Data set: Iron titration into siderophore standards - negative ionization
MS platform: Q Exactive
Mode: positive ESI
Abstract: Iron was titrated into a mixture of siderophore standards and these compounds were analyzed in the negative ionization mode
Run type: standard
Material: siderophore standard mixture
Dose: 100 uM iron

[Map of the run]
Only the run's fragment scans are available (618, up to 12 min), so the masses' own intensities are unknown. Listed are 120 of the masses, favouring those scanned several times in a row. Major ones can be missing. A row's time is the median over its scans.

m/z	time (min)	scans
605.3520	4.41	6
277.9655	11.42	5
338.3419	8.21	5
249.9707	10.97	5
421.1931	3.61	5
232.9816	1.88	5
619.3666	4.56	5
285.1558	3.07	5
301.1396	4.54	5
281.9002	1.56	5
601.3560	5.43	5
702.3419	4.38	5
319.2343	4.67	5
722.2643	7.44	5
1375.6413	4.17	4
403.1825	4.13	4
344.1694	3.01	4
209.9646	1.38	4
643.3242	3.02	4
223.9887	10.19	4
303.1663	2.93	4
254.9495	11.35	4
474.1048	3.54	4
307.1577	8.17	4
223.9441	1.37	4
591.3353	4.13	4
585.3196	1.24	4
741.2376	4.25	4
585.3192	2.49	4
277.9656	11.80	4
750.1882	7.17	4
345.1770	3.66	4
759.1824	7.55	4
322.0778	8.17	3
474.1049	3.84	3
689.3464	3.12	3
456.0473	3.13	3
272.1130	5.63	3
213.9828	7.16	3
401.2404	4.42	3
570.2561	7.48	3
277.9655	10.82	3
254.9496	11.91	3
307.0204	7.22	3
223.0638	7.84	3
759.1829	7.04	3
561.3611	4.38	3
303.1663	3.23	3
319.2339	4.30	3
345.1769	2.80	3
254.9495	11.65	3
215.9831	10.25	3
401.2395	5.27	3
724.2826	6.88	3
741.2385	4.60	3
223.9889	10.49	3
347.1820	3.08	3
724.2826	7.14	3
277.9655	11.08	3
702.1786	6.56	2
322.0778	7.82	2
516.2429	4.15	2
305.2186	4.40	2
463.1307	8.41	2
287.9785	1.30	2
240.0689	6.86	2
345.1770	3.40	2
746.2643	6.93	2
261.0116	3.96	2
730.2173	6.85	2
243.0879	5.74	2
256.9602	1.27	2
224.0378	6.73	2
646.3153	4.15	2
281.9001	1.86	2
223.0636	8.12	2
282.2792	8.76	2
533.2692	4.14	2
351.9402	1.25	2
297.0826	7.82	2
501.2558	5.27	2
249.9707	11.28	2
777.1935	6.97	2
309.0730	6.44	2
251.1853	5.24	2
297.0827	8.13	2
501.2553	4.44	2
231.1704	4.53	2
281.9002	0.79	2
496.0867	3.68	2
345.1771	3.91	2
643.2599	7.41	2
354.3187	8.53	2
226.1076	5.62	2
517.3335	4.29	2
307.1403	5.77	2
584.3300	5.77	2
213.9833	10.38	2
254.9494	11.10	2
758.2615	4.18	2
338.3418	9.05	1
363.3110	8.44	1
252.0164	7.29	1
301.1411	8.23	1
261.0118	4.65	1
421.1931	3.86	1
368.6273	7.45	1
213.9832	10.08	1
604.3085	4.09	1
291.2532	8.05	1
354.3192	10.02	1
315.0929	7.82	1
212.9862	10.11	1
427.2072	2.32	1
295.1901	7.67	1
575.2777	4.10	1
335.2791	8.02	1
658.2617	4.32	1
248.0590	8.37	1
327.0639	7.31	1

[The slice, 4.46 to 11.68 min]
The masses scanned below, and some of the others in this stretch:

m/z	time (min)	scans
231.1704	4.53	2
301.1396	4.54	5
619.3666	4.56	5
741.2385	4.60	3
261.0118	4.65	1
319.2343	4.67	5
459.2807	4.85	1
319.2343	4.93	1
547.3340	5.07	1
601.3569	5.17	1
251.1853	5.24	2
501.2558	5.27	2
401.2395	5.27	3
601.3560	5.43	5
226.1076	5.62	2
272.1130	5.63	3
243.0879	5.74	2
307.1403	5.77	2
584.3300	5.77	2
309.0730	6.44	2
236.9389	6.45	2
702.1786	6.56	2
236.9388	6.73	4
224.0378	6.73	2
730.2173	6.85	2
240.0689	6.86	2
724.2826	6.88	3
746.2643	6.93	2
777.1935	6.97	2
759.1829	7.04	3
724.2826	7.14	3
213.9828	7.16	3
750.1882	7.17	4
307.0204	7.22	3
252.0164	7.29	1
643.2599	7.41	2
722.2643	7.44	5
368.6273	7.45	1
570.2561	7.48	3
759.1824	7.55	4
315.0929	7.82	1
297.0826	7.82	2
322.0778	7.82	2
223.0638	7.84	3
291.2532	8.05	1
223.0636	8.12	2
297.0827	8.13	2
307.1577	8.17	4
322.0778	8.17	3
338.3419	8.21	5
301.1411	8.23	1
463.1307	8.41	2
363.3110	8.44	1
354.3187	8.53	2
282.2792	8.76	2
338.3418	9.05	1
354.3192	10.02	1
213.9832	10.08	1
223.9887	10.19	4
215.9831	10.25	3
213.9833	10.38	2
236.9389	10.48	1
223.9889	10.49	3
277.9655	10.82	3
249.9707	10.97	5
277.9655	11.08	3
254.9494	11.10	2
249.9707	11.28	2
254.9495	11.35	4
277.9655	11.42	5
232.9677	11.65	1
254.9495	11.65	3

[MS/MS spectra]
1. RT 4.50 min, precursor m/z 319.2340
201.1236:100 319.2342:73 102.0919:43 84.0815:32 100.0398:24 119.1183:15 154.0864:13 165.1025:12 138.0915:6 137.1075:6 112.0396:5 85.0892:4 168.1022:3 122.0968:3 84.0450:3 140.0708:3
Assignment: Ion C14H31N4O4+, likely [M+H]+ of C14H30N4O4; structure open.
Structure candidates for C14H30N4O4 [M+H]+, most likely first:
NCCCCCN(O)C(=O)CCC(=O)NCCCCCNO (in silico) (0.17)
NCCCCCN(O)C(=O)CCC(=O)N(O)CCCCCN (in silico) (0.04)
something else (0.79)
Assigned peaks:
319.2342 C14H31N4O4+ precursor
201.1236 C9H17N2O3+
165.1025 C9H13N2O+
154.0864 C8H12NO2+
138.0915 C8H12NO+
137.1075 C8H13N2+
119.1183 C5H15N2O+
112.0396 C5H6NO2+
102.0919 C5H12NO+
100.0398 C4H6NO2+
84.0815 C5H10N+

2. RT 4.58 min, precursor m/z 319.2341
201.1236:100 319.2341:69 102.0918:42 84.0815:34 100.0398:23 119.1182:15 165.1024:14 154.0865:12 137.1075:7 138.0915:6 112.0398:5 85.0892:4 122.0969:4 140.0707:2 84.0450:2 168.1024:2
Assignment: Ion C14H31N4O4+, likely [M+H]+ of C14H30N4O4; structure open.
Structure candidates for C14H30N4O4 [M+H]+, most likely first:
NCCCCCN(O)C(=O)CCC(=O)NCCCCCNO (in silico) (0.17)
NCCCCCN(O)C(=O)CCC(=O)N(O)CCCCCN (in silico) (0.04)
something else (0.79)
Assigned peaks:
319.2341 C14H31N4O4+ precursor
201.1236 C9H17N2O3+
165.1024 C9H13N2O+
154.0865 C8H12NO2+
138.0915 C8H12NO+
137.1075 C8H13N2+
119.1182 C5H15N2O+
112.0398 C5H6NO2+
102.0918 C5H12NO+
100.0398 C4H6NO2+
84.0815 C5H10N+

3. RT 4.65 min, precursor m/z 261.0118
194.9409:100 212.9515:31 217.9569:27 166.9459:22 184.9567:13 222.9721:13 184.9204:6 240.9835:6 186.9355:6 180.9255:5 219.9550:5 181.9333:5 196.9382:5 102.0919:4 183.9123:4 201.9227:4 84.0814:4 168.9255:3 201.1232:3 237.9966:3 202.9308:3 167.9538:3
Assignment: Likely inorganic or metal-containing ion.

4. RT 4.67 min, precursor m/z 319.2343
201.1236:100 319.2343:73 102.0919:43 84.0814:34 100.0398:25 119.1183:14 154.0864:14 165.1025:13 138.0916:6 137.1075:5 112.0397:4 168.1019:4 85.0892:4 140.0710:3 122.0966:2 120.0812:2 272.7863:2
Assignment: Ion C14H31N4O4+, likely [M+H]+ of C14H30N4O4; structure open.
Structure candidates for C14H30N4O4 [M+H]+, most likely first:
NCCCCCN(O)C(=O)CCC(=O)NCCCCCNO (in silico) (0.17)
NCCCCCN(O)C(=O)CCC(=O)N(O)CCCCCN (in silico) (0.04)
something else (0.79)
Assigned peaks:
319.2343 C14H31N4O4+ precursor
201.1236 C9H17N2O3+
165.1025 C9H13N2O+
154.0864 C8H12NO2+
138.0916 C8H12NO+
137.1075 C8H13N2+
119.1183 C5H15N2O+
112.0397 C5H6NO2+
102.0919 C5H12NO+
100.0398 C4H6NO2+
84.0814 C5H10N+

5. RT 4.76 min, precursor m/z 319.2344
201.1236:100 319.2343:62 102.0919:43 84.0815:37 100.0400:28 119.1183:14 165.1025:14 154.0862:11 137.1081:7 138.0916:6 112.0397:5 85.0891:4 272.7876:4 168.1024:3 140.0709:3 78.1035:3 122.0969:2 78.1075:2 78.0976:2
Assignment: Ion C14H31N4O4+, likely [M+H]+ of C14H30N4O4; structure open.
Structure candidates for C14H30N4O4 [M+H]+, most likely first:
NCCCCCN(O)C(=O)CCC(=O)NCCCCCNO (in silico) (0.17)
NCCCCCN(O)C(=O)CCC(=O)N(O)CCCCCN (in silico) (0.04)
something else (0.79)
Assigned peaks:
319.2343 C14H31N4O4+ precursor
201.1236 C9H17N2O3+
165.1025 C9H13N2O+
154.0862 C8H12NO2+
138.0916 C8H12NO+
137.1081 C8H13N2+
119.1183 C5H15N2O+
112.0397 C5H6NO2+
102.0919 C5H12NO+
100.0400 C4H6NO2+
84.0815 C5H10N+

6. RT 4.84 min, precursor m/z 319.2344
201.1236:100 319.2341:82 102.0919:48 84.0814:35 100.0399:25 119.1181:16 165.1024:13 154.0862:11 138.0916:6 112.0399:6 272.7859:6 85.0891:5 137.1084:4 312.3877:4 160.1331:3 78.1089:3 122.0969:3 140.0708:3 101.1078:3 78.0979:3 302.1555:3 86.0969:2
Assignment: Ion C14H31N4O4+, likely [M+H]+ of C14H30N4O4; structure open.
Structure candidates for C14H30N4O4 [M+H]+, most likely first:
NCCCCCN(O)C(=O)CCC(=O)NCCCCCNO (in silico) (0.17)
NCCCCCN(O)C(=O)CCC(=O)N(O)CCCCCN (in silico) (0.04)
something else (0.79)
Assigned peaks:
319.2341 C14H31N4O4+ precursor
201.1236 C9H17N2O3+
165.1024 C9H13N2O+
154.0862 C8H12NO2+
138.0916 C8H12NO+
137.1084 C8H13N2+
119.1181 C5H15N2O+
112.0399 C5H6NO2+
102.0919 C5H12NO+
100.0399 C4H6NO2+
84.0814 C5H10N+

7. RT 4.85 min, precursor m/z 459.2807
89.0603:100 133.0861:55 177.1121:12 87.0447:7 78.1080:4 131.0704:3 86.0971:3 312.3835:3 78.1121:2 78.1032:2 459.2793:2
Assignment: [M+H]+ of C20H42O11: decaethylene glycol, OCCOCCOCCOCCOCCOCCOCCOCCOCCOCCO. Class: Organooxygen compounds.
Structure candidates for C20H42O11 [M+H]+, most likely first:
decaethylene glycol, OCCOCCOCCOCCOCCOCCOCCOCCOCCOCCO (0.91)
something else (0.09)
Assigned peaks:
459.2793 C20H43O11+ precursor
177.1121 C8H17O4+ from *CCOCCOCCOCCO
133.0861 C6H13O3+ from *CCOCCOCCO
89.0603 C4H9O2+ from *CCOCCO
87.0447 C4H7O2+

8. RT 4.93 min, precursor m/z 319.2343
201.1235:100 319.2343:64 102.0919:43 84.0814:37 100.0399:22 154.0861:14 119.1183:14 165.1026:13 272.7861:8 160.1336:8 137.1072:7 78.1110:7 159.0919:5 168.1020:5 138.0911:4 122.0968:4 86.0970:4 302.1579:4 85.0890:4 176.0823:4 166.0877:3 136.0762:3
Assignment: Ion C14H31N4O4+, likely [M+H]+ of C14H30N4O4; structure open.
Structure candidates for C14H30N4O4 [M+H]+, most likely first:
NCCCCCN(O)C(=O)CCC(=O)NCCCCCNO (in silico) (0.17)
NCCCCCN(O)C(=O)CCC(=O)N(O)CCCCCN (in silico) (0.04)
something else (0.79)
Assigned peaks:
319.2343 C14H31N4O4+ precursor
201.1235 C9H17N2O3+
168.1020 C9H14NO2+
165.1026 C9H13N2O+
160.1336 C8H18NO2+
159.0919 C10H11N2+
154.0861 C8H12NO2+
138.0911 C8H12NO+
137.1072 C8H13N2+
122.0968 C8H12N+
119.1183 C5H15N2O+
102.0919 C5H12NO+
100.0399 C4H6NO2+
86.0970 C5H12N+
84.0814 C5H10N+

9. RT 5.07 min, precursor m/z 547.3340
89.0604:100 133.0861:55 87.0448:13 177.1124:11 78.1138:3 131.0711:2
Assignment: Likely dodecaethylene glycol, OCCOCCOCCOCCOCCOCCOCCOCCOCCOCCOCCOCCO (C24H50O13, [M+H]+). Class: Organooxygen compounds.
Structure candidates for C24H50O13 [M+H]+, most likely first:
dodecaethylene glycol, OCCOCCOCCOCCOCCOCCOCCOCCOCCOCCOCCOCCO (0.84)
something else (0.16)
Assigned peaks:
177.1124 C8H17O4+ from *CCOCCOCCOCCO
133.0861 C6H13O3+ from *CCOCCOCCO
89.0604 C4H9O2+ from *CCOCCO
87.0448 C4H7O2+

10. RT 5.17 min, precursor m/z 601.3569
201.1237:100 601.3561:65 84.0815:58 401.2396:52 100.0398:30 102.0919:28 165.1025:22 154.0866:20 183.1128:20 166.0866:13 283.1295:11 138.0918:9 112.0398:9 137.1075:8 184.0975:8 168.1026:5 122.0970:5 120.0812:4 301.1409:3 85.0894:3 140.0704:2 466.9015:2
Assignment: C27H48N6O9, seen as [M+H]+. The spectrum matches deferrioxamine E, O=C1CCC(=O)N(O)CCCCCNC(=O)CCC(=O)N(O)CCCCCNC(=O)CCC(=O)N(O)CCCCCN1 (MSI level 2). Regioisomers cannot be ruled out by MS2. Compound class: Macrolactams.
Assigned peaks:
601.3561 C27H49N6O9+ precursor
401.2396 C18H33N4O6+
301.1409 C14H17N6O2+
283.1295 C13H19N2O5+
201.1237 C9H17N2O3+
184.0975 C9H14NO3+
183.1128 C9H15N2O2+
168.1026 C9H14NO2+
166.0866 C9H12NO2+
165.1025 C9H13N2O+
154.0866 C8H12NO2+
140.0704 C7H10NO2+
138.0918 C8H12NO+
137.1075 C8H13N2+
122.0970 C8H12N+
120.0812 C8H10N+
112.0398 C5H6NO2+
102.0919 C5H12NO+
100.0398 C4H6NO2+
84.0815 C5H10N+

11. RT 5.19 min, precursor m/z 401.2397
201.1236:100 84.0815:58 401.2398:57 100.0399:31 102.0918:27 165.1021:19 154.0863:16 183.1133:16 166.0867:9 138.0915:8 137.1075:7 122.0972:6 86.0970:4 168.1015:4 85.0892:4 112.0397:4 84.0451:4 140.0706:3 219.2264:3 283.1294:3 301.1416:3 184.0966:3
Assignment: The ion is C18H33N4O6+. Class: Macrolactams.
Assigned peaks:
401.2398 C18H33N4O6+ precursor
201.1236 C9H17N2O3+
183.1133 C9H15N2O2+
168.1015 C9H14NO2+
166.0867 C9H12NO2+
165.1021 C9H13N2O+
154.0863 C8H12NO2+
138.0915 C8H12NO+
137.1075 C8H13N2+
122.0972 C8H12N+
102.0918 C5H12NO+
100.0399 C4H6NO2+
86.0970 C5H12N+
84.0815 C5H10N+

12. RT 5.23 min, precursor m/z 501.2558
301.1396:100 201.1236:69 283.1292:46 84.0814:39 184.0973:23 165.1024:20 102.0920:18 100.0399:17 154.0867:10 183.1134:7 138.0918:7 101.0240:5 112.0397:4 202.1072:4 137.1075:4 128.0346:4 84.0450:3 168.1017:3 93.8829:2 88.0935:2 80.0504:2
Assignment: Ion C22H37N4O9+, likely [M+H]+ of C22H36N4O9; structure open.
Structure candidates for C22H36N4O9 [M+H]+, most likely first:
O=C1CCC(=O)OC(=O)CCC(=O)N(O)CCCCCNC(=O)CCC(=O)N(O)CCCCCN1 (in silico) (0.16)
something else (0.84)
Assigned peaks:
301.1396 C13H21N2O6+
283.1292 C13H19N2O5+
202.1072 C9H16NO4+
201.1236 C9H17N2O3+
184.0973 C9H14NO3+
183.1134 C9H15N2O2+
165.1024 C9H13N2O+
154.0867 C8H12NO2+
138.0918 C8H12NO+
112.0397 C5H6NO2+
102.0920 C5H12NO+
101.0240 C4H5O3+
100.0399 C4H6NO2+
84.0814 C5H10N+

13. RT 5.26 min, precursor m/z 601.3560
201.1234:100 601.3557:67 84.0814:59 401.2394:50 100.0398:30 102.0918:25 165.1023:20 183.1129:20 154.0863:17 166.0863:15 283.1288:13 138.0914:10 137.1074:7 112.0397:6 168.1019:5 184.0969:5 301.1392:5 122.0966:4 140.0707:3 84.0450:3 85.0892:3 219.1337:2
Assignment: Level 2: deferrioxamine E | C27H48N6O9 | [M+H]+ | C1CCCCN(O)C(=O)CCC(=O)NCCCCCN(O)C(=O)CCC(=O)NCCCCCN(O)C(=O)CCC(=O)N1 Regioisomers cannot be ruled out by MS2. Compound class: Phenylpropanoids and polyketides / Macrolactams.
Assigned peaks:
601.3557 C27H49N6O9+ precursor
401.2394 C18H33N4O6+
301.1392 C13H21N2O6+
283.1288 C13H19N2O5+
219.1337 C9H19N2O4+
201.1234 C9H17N2O3+
184.0969 C9H14NO3+
183.1129 C9H15N2O2+
168.1019 C9H14NO2+
166.0863 C9H12NO2+
165.1023 C9H13N2O+
154.0863 C8H12NO2+
140.0707 C7H10NO2+
138.0914 C8H12NO+
137.1074 C8H13N2+
122.0966 C8H12N+
112.0397 C5H6NO2+
102.0918 C5H12NO+
100.0398 C4H6NO2+
84.0814 C5H10N+
84.0450 C4H6NO+

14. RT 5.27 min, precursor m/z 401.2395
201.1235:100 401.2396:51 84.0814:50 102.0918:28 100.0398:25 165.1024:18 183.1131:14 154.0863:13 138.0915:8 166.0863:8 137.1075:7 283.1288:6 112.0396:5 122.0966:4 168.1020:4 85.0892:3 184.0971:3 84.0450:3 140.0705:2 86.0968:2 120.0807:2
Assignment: The ion is C18H33N4O6+. Class: Macrolactams.
Assigned peaks:
401.2396 C18H33N4O6+ precursor
283.1288 C13H19N2O5+
201.1235 C9H17N2O3+
183.1131 C9H15N2O2+
166.0863 C9H12NO2+
165.1024 C9H13N2O+
154.0863 C8H12NO2+
138.0915 C8H12NO+
137.1075 C8H13N2+
112.0396 C5H6NO2+
102.0918 C5H12NO+
100.0398 C4H6NO2+
84.0814 C5H10N+

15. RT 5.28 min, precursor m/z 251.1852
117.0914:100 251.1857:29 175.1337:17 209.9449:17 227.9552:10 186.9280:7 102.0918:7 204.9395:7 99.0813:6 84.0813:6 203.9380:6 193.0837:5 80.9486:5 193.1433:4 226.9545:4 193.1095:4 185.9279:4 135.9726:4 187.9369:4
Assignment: Small ions: 117.0914 C6H13O2+, 102.0918 C5H12NO+, 84.0813 C5H10N+. Ranked ion formulas (unconfirmed): C12H27O5+ 0.09. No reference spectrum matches.

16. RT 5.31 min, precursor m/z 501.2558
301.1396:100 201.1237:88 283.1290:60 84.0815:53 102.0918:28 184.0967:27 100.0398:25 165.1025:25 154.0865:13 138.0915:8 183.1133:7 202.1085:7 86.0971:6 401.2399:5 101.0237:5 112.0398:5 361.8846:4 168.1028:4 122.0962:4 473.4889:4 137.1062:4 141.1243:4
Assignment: Ion C22H37N4O9+, likely [M+H]+ of C22H36N4O9; structure open.
Structure candidates for C22H36N4O9 [M+H]+, most likely first:
O=C1CCC(=O)OC(=O)CCC(=O)N(O)CCCCCNC(=O)CCC(=O)N(O)CCCCCN1 (in silico) (0.16)
something else (0.84)
Assigned peaks:
401.2399 C18H33N4O6+
301.1396 C13H21N2O6+
283.1290 C13H19N2O5+
202.1085 C9H16NO4+
201.1237 C9H17N2O3+
184.0967 C9H14NO3+
183.1133 C9H15N2O2+
168.1028 C9H14NO2+
165.1025 C9H13N2O+
154.0865 C8H12NO2+
138.0915 C8H12NO+
122.0962 C8H12N+
112.0398 C5H6NO2+
102.0918 C5H12NO+
101.0237 C4H5O3+
100.0398 C4H6NO2+
86.0971 C5H12N+
84.0815 C5H10N+

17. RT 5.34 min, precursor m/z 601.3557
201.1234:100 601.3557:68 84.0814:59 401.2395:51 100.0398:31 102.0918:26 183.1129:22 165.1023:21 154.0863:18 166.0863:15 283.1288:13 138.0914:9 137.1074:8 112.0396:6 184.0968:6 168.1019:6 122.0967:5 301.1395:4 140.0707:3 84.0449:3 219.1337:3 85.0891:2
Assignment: C27H48N6O9, seen as [M+H]+. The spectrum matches deferrioxamine E, O=C1CCC(=O)N(O)CCCCCNC(=O)CCC(=O)N(O)CCCCCNC(=O)CCC(=O)N(O)CCCCCN1 (MSI level 2). (Phenylpropanoids and polyketides > Macrolactams).
Assigned peaks:
601.3557 C27H49N6O9+ precursor
401.2395 C18H33N4O6+
301.1395 C13H21N2O6+
283.1288 C13H19N2O5+
219.1337 C9H19N2O4+
201.1234 C9H17N2O3+
184.0968 C9H14NO3+
183.1129 C9H15N2O2+
168.1019 C9H14NO2+
166.0863 C9H12NO2+
165.1023 C9H13N2O+
154.0863 C8H12NO2+
140.0707 C7H10NO2+
138.0914 C8H12NO+
137.1074 C8H13N2+
122.0967 C8H12N+
112.0396 C5H6NO2+
102.0918 C5H12NO+
100.0398 C4H6NO2+
84.0814 C5H10N+
84.0449 C4H6NO+

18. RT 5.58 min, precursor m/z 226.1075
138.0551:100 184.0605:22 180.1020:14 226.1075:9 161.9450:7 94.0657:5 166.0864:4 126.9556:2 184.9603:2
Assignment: The ion is C11H16NO4+.
Assigned peaks:
226.1075 C11H16NO4+ precursor
184.0605 C8H10NO4+ (loss of C3H6)
180.1020 C10H14NO2+ (loss of CH2O2)
138.0551 C7H8NO2+ (loss of C4H8O2)
94.0657 C6H8N+

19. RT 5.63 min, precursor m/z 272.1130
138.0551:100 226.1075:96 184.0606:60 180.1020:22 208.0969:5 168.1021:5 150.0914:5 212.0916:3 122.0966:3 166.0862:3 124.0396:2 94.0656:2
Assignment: Ion C12H18NO6+, likely [M+H]+ of C12H17NO6; structure open. Class: Carboxylic acids and derivatives.
Assigned peaks:
226.1075 C11H16NO4+ (loss of CH2O2)
208.0969 C11H14NO3+ (loss of CH2O2 + H2O)
184.0606 C8H10NO4+ (loss of C4H8O2)
180.1020 C10H14NO2+ (loss of C2H4O4)
168.1021 C9H14NO2+
150.0914 C9H12NO+
138.0551 C7H8NO2+

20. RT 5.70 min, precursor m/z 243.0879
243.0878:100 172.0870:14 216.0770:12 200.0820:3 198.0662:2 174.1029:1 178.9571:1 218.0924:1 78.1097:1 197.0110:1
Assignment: The ion is C12H11N4O2+. Class: Pteridines and derivatives. May be an in-source fragment.
Assigned peaks:
243.0878 C12H11N4O2+ precursor
216.0770 C11H10N3O2+ (loss of HCN)
200.0820 C11H10N3O+ (loss of HNCO)
198.0662 C11H8N3O+ (loss of CH3NO)
172.0870 C10H10N3+ (loss of C2HNO2)

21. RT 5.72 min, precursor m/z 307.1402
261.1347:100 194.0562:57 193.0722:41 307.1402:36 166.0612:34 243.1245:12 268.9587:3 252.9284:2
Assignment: Ion C14H19N4O4+, likely [M+H]+ of C14H18N4O4; structure open. Class: Carboxylic acids and derivatives.
Structure candidates for C14H18N4O4 [M+H]+, most likely first:
CCC(C)C(NC(=O)c1cc(C)c2c(=O)[nH][nH]c2n1)C(=O)O (in silico) (0.14)
something else (0.86)
Assigned peaks:
307.1402 C14H19N4O4+ precursor
261.1347 C13H17N4O2+ (loss of CH2O2)
243.1245 C13H15N4O+ (loss of CH2O2 + H2O)
194.0562 C8H8N3O3+
193.0722 C8H9N4O2+
166.0612 C7H8N3O2+

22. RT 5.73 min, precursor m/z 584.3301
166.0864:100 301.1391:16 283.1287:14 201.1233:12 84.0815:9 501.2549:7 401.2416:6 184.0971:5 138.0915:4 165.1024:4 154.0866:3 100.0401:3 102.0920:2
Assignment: The ion is C27H46N5O9+.
Assigned peaks:
501.2549 C22H37N4O9+ (loss of C5H9N)
301.1391 C13H21N2O6+
283.1287 C13H19N2O5+
201.1233 C9H17N2O3+
184.0971 C9H14NO3+
166.0864 C9H12NO2+
138.0915 C8H12NO+
84.0815 C5H10N+

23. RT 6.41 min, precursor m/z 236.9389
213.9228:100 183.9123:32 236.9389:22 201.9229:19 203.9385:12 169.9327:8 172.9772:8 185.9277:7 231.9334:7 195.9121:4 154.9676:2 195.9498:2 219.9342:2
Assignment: Likely inorganic or metal-containing ion.

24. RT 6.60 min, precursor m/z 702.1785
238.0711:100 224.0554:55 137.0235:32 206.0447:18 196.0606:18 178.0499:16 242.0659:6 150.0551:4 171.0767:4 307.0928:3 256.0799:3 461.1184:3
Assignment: The ion is C31H32N3O16+. Class: Benzene and substituted derivatives.
Assigned peaks:
242.0659 C10H12NO6+
238.0711 C11H12NO5+
224.0554 C10H10NO5+
206.0447 C10H8NO4+
196.0606 C9H10NO4+
178.0499 C9H8NO3+
171.0767 C7H11N2O3+
150.0551 C8H8NO2+
137.0235 C7H5O3+

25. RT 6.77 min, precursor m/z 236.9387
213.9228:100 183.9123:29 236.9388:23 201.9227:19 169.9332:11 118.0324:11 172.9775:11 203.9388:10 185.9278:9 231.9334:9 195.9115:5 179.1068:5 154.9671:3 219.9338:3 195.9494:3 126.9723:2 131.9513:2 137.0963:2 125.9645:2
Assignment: Likely inorganic or metal-containing ion.

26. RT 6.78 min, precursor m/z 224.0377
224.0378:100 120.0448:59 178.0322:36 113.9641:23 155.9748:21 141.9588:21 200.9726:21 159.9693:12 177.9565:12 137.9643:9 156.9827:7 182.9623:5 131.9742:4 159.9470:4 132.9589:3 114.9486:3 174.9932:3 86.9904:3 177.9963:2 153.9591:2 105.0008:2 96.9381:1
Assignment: [M+H]+ of C10H9NO3S; best candidate, uncertain: Dihydroaeruginoic acid, O=C(O)C1CSC(c2ccccc2O)=N1. Class: Carboxylic acids and derivatives.
Structure candidates for C10H9NO3S [M+H]+, most likely first:
Dihydroaeruginoic acid, O=C(O)C1CSC(c2ccccc2O)=N1 (0.67)
O=C(O)C1CN=C(c2ccc(O)cc2)S1 (0.04)
O=C(O)C1CN=C(c2ccccc2O)S1 (0.03)
something else (0.26)
Assigned peaks:
224.0378 C10H10NO3S+ precursor
178.0322 C9H8NOS+ (loss of CH2O2)
156.9827 C5H3NO3S+•
141.9588 C4NO3S+ (loss of C6H10)
131.9742 C3H2NO3S+ (loss of C7H8)
120.0448 C7H6NO+
113.9641 C3NO2S+
86.9904 C3H3OS+

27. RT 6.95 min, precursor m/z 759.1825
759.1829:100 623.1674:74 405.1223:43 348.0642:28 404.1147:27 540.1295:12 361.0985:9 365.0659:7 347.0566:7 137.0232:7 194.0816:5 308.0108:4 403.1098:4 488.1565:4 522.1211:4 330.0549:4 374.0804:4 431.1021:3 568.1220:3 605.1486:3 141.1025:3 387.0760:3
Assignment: Small ions: 137.0232 C7H5O3+. Ranked ion formulas (unconfirmed): C41H31N2O13+ 0.08. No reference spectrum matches.

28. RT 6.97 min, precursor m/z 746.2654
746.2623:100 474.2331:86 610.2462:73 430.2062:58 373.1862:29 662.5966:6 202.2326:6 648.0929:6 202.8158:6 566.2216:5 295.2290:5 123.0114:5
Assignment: Ranked ion formulas (unconfirmed): C36H44NO16+ 0.66. Assuming C36H44NO16+: fragments: 474.2331 C22H36NO10+, 373.1862 C18H29O8+. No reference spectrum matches.

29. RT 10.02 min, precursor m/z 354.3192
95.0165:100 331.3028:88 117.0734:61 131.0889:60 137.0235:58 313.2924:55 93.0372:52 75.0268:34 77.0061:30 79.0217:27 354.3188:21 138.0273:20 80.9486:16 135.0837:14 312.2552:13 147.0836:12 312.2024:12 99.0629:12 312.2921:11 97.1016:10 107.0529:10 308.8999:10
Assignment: Small ions: 97.1016 C7H13+. Formula: undetermined. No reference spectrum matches.

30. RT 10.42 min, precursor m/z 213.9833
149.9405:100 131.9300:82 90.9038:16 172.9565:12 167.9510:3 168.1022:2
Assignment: Likely inorganic or metal-containing ion.

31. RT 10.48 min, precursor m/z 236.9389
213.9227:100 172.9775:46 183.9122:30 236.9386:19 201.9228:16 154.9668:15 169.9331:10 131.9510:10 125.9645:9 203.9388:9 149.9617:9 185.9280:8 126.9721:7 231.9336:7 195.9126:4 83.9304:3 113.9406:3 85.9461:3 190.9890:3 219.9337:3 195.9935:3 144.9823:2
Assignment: Likely inorganic or metal-containing ion.

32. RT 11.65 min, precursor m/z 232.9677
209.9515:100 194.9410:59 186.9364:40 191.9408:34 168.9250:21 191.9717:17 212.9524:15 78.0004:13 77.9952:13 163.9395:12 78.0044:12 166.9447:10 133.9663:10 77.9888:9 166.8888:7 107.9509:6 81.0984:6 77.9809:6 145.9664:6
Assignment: Likely inorganic or metal-containing ion.

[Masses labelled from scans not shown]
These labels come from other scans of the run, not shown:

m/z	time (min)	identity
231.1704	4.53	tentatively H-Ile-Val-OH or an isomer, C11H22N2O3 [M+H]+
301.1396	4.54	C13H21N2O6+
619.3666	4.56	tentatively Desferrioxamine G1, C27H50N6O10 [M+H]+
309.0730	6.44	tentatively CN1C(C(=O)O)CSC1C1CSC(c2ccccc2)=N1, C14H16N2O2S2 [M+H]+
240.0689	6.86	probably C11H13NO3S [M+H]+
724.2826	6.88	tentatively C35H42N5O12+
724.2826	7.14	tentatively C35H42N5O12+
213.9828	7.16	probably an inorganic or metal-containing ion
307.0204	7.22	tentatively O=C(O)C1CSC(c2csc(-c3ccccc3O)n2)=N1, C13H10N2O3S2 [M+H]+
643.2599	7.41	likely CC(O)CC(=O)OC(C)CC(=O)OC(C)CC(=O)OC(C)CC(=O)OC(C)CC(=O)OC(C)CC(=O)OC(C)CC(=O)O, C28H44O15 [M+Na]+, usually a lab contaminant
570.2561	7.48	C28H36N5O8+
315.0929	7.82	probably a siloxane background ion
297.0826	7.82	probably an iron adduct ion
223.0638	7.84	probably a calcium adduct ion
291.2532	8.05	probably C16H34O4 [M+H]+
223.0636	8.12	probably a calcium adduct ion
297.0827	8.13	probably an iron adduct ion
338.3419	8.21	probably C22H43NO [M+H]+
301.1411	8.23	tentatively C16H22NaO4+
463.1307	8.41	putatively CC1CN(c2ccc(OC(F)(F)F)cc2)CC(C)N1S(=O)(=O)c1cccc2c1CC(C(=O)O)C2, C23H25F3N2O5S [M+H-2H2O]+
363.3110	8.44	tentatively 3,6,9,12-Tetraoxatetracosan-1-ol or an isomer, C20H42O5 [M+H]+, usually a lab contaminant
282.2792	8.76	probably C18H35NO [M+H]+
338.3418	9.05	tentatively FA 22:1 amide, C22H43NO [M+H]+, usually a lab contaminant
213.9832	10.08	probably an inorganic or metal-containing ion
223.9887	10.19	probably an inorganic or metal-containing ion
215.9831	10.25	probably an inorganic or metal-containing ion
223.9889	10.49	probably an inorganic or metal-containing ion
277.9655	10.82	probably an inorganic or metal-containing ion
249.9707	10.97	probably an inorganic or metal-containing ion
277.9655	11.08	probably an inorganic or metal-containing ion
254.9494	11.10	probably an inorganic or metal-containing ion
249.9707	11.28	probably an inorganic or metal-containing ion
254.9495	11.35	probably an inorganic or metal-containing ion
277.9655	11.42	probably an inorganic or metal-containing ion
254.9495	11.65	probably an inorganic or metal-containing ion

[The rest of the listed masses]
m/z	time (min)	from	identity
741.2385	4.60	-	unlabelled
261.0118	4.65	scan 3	probably an inorganic or metal-containing ion
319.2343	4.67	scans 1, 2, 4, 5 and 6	probably C14H30N4O4 [M+H]+
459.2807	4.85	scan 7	decaethylene glycol, C20H42O11 [M+H]+, usually a lab contaminant
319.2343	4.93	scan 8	probably C14H30N4O4 [M+H]+
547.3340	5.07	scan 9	likely dodecaethylene glycol, C24H50O13 [M+H]+, usually a lab contaminant
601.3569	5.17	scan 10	putatively deferrioxamine E, C27H48N6O9 [M+H]+
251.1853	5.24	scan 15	unlabelled
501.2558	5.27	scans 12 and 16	probably C22H36N4O9 [M+H]+
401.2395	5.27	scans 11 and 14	C18H33N4O6+
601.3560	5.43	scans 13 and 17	putatively deferrioxamine E, C27H48N6O9 [M+H]+
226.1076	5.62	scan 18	C11H16NO4+
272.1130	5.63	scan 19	probably C12H17NO6 [M+H]+
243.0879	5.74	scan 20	C12H11N4O2+
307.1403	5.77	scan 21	probably C14H18N4O4 [M+H]+
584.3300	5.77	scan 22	C27H46N5O9+
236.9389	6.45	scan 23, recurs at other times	probably an inorganic or metal-containing ion (perhaps background, or a peak's tail)
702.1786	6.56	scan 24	C31H32N3O16+
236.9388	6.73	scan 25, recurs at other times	probably an inorganic or metal-containing ion (perhaps background, or a peak's tail)
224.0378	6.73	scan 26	tentatively Dihydroaeruginoic acid, C10H9NO3S [M+H]+
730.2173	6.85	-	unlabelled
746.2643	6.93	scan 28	unlabelled
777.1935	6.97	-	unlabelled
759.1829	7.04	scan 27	unlabelled
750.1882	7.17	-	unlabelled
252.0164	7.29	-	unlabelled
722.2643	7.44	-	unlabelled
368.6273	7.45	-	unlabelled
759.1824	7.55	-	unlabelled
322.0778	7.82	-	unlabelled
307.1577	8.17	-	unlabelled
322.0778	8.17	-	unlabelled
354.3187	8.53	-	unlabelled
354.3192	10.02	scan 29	unlabelled
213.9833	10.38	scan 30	probably an inorganic or metal-containing ion
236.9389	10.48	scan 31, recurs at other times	probably an inorganic or metal-containing ion (perhaps background, or a peak's tail)
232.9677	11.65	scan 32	probably an inorganic or metal-containing ion